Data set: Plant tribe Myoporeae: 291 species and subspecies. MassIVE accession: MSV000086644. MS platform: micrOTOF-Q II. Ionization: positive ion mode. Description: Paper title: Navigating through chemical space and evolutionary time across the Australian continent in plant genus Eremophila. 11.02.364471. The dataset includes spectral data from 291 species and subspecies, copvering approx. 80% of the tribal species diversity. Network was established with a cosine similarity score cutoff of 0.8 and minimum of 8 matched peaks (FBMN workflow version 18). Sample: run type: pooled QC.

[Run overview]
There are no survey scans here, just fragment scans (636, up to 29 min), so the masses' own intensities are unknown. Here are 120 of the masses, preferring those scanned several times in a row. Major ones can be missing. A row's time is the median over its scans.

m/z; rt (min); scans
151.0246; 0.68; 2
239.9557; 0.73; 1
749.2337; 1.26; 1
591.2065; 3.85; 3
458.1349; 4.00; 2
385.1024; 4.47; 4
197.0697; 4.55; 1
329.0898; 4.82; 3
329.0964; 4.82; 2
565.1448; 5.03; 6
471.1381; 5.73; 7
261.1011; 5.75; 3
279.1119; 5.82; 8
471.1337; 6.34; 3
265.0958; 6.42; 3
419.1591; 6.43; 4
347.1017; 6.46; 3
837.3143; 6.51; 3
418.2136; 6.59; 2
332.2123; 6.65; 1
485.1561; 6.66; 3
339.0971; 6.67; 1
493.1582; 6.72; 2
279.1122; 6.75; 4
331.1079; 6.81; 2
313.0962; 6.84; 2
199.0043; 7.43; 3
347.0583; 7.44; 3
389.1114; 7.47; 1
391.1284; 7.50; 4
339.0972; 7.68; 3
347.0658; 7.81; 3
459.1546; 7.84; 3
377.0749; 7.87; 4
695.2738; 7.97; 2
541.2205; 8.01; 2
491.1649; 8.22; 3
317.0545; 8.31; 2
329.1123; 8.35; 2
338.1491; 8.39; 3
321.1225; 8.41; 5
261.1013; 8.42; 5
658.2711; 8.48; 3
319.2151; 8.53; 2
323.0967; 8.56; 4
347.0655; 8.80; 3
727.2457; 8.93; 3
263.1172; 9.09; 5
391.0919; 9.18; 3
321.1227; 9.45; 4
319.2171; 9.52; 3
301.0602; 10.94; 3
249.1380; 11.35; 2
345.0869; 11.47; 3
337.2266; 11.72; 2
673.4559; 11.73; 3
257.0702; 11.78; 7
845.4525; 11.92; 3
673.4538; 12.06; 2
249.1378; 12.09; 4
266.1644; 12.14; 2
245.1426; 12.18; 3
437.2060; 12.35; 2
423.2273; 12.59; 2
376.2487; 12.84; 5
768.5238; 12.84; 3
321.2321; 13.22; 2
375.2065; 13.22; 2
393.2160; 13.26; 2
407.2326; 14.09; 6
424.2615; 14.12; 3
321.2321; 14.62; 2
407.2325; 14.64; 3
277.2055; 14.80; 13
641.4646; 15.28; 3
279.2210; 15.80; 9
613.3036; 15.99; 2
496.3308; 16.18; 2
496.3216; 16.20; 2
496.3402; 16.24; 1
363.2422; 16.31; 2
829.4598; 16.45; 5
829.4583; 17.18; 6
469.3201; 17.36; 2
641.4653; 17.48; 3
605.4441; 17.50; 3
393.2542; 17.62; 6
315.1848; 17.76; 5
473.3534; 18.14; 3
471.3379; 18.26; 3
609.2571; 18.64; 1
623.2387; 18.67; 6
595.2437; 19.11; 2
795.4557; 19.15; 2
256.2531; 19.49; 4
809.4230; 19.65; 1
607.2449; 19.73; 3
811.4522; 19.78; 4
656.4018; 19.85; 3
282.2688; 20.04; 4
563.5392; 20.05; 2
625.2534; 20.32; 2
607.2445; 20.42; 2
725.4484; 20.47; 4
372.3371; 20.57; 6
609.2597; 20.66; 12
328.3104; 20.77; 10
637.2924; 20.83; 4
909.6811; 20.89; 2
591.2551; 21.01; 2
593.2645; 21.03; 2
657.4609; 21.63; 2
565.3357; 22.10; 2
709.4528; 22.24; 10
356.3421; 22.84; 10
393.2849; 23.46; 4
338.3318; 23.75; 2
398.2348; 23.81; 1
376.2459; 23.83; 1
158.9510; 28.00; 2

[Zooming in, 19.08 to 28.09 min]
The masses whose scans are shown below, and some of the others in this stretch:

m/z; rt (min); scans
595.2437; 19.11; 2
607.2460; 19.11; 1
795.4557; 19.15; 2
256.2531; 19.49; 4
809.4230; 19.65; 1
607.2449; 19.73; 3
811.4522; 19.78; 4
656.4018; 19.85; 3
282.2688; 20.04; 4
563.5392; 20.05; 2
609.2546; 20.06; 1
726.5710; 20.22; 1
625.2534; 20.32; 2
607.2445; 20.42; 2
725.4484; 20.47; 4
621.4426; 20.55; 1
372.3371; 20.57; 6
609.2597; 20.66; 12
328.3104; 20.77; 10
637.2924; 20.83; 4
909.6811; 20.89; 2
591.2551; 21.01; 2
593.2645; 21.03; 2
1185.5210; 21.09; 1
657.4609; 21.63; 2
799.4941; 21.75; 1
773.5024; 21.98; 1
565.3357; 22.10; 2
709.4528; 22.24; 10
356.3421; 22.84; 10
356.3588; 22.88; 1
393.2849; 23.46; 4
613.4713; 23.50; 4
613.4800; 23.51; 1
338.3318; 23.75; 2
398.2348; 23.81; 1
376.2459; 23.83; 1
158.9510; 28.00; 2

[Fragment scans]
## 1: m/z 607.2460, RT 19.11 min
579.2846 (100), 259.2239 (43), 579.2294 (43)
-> Best ion formula, uncertain: C32H40NaO10+. This scan alone may not settle the call.

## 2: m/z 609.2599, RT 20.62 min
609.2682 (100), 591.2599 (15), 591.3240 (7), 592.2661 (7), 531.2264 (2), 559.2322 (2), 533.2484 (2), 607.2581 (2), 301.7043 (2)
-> Best ion formula, uncertain: C32H42NaO10+. This scan alone may not settle the call. (p = 0.73).
Annotated peaks: 609.2682: precursor | 591.2599: C32H40NaO9+ loss of H2O | 531.2264: C28H35O10+ loss of C4H7Na

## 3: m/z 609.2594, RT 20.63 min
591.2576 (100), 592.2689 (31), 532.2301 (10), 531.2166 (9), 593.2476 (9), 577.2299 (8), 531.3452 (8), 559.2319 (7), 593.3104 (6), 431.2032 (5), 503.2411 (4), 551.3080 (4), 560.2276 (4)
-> Best ion formula, uncertain: C32H42NaO10+. This scan alone may not settle the call. (p = 0.71).
Annotated peaks: 591.2576: C32H40NaO9+ loss of H2O | 531.2166: C26H36NaO10+ loss of C6H6

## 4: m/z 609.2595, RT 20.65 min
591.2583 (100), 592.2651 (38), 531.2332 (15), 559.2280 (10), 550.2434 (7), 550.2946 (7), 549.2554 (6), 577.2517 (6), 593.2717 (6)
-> Best ion formula, uncertain: C32H42NaO10+. This scan alone may not settle the call. (p = 0.67).
Annotated peaks: 591.2583: C32H40NaO9+ loss of H2O

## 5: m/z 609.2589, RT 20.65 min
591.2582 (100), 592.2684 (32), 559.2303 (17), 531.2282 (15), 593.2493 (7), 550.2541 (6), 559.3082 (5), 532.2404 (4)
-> Best ion formula, uncertain: C32H42NaO10+. This scan alone may not settle the call. (p = 0.68).
Annotated peaks: 591.2582: C32H40NaO9+ loss of H2O | 531.2282: C28H35O10+ loss of C4H7Na

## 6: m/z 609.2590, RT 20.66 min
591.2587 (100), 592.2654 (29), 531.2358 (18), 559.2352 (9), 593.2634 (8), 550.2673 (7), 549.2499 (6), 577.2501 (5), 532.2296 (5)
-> Best ion formula, uncertain: C32H42NaO10+. This scan alone may not settle the call. (p = 0.67).
Annotated peaks: 591.2587: C32H40NaO9+ loss of H2O

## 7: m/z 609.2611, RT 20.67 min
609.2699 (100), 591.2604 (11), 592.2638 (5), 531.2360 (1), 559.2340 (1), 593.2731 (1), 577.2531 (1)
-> Best ion formula, uncertain: C32H42NaO10+. This scan alone may not settle the call. (p = 0.69).
Annotated peaks: 609.2699: precursor | 591.2604: C32H40NaO9+ loss of H2O

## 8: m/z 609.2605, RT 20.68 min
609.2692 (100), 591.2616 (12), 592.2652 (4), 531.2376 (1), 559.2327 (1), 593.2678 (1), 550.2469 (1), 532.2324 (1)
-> Best ion formula, uncertain: C32H42NaO10+. This scan alone may not settle the call. (p = 0.65).
Annotated peaks: 609.2692: precursor | 591.2616: C32H40NaO9+ loss of H2O

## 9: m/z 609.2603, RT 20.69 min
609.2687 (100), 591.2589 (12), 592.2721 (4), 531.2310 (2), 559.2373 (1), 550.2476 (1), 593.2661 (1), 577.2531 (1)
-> Best ion formula, uncertain: C32H42NaO10+. This scan alone may not settle the call. (p = 0.67).
Annotated peaks: 609.2687: precursor | 591.2589: C32H40NaO9+ loss of H2O

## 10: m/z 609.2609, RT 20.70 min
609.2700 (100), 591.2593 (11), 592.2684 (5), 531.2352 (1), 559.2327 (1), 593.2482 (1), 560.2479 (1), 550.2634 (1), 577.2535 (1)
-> Best ion formula, uncertain: C32H42NaO10+. This scan alone may not settle the call. (p = 0.63).
Annotated peaks: 609.2700: precursor | 591.2593: C32H40NaO9+ loss of H2O

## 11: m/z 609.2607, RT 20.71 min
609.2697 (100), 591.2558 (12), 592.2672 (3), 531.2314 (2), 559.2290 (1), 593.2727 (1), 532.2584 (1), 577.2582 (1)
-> Best ion formula, uncertain: C32H42NaO10+. This scan alone may not settle the call. (p = 0.60).
Annotated peaks: 609.2697: precursor | 591.2558: C32H40NaO9+ loss of H2O

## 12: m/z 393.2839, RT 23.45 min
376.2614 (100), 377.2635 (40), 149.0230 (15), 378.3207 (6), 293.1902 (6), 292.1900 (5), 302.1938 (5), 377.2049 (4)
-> Best ion formula, uncertain: C21H37N4O3+. (p = 0.64).
Chance of each structure for C21H33N3O3 [M+NH4]+: CC(C)(C)C(=O)Nc1cc(NC(=O)C(C)(C)C)cc(NC(=O)C(C)(C)C)c1: 25% | something else: 75%
Annotated peaks: 376.2614: C21H34N3O3+ loss of NH3 | 292.1900: C17H26NO3+ | 149.0230: C8H5O3+

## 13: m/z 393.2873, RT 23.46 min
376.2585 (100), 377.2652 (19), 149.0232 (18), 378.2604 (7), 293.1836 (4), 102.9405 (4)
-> Best ion formula, uncertain: C21H37N4O3+. (p = 0.64).
Chance of each structure for C21H33N3O3 [M+NH4]+: CC(C)(C)C(=O)Nc1cc(NC(=O)C(C)(C)C)cc(NC(=O)C(C)(C)C)c1: 25% | something else: 75%
Annotated peaks: 376.2585: C21H34N3O3+ loss of NH3 | 293.1836: C16H25N2O3+ | 149.0232: C8H5O3+

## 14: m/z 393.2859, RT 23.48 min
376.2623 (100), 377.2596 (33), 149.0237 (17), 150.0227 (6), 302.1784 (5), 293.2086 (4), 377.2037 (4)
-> Best ion formula, uncertain: C21H37N4O3+. (p = 0.64).
Chance of each structure for C21H33N3O3 [M+NH4]+: CC(C)(C)C(=O)Nc1cc(NC(=O)C(C)(C)C)cc(NC(=O)C(C)(C)C)c1: 25% | something else: 75%
Annotated peaks: 376.2623: C21H34N3O3+ loss of NH3 | 293.2086: C18H29O3+ | 149.0237: C8H5O3+

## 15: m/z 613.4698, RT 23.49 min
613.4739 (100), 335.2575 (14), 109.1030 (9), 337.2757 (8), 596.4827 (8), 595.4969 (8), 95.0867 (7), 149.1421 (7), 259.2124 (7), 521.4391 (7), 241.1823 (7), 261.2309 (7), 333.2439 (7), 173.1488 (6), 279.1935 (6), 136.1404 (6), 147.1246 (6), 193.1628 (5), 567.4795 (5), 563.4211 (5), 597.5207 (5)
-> Best ion formula, uncertain: C35H65O8+. This scan alone may not settle the call.

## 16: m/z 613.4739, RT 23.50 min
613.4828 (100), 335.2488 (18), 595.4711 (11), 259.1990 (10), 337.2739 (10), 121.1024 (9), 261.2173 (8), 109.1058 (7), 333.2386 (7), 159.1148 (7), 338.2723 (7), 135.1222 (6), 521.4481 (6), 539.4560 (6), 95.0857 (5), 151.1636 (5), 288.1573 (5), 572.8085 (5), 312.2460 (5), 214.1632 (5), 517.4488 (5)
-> The ion is C39H65O5+. This scan alone may not settle the call.

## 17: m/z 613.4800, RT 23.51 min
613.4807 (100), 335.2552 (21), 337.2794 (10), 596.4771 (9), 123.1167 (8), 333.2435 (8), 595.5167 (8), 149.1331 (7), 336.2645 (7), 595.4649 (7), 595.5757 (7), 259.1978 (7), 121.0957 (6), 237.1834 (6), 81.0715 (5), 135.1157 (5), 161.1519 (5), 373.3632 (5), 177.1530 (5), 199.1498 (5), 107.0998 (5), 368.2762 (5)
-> Likely formula C39H64O5 ([M+H]+, ion C39H65O5+). (p = 0.71).
Annotated peaks: 613.4807: precursor | 595.4649: C39H63O4+ loss of H2O | 373.3632: C23H49O3+ | 335.2552: C21H35O3+ | 333.2435: C21H33O3+ | 237.1834: C15H25O2+ | 199.1498: C15H19+ | 161.1519: C9H21O2+ | 149.1331: C11H17+ | 135.1157: C10H15+ | 123.1167: C9H15+ | 81.0715: C6H9+

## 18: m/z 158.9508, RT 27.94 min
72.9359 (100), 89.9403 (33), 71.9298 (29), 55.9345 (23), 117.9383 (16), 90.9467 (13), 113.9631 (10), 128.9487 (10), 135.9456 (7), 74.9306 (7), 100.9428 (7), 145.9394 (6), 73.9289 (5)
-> Likely inorganic or metal-containing ion. (p = 0.80)

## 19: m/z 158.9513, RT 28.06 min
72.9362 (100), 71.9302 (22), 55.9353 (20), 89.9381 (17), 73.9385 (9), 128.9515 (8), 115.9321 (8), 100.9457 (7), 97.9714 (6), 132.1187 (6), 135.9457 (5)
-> Likely inorganic or metal-containing ion. (p = 0.80)

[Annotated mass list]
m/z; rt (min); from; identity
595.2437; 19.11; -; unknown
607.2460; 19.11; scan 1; tentatively C32H40NaO10+
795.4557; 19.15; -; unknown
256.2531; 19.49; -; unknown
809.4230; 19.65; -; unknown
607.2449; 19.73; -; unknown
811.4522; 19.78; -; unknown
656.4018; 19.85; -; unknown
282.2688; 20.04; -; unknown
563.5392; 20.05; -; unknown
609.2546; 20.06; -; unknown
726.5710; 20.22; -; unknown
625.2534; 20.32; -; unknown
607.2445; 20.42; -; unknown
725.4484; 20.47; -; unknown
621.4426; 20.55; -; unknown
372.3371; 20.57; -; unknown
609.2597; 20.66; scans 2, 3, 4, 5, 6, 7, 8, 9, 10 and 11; tentatively C32H42NaO10+
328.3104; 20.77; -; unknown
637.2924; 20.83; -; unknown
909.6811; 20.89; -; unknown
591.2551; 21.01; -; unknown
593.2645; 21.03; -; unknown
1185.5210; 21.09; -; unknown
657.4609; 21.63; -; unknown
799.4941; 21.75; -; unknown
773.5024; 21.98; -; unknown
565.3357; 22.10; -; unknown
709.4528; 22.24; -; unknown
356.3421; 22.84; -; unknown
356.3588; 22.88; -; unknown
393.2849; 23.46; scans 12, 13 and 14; tentatively C21H37N4O3+
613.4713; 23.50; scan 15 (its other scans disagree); tentatively C35H65O8+
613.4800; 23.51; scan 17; probably C39H64O5 [M+H]+
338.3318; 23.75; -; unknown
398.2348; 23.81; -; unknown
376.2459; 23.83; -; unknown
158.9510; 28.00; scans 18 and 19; probably an inorganic or metal-containing ion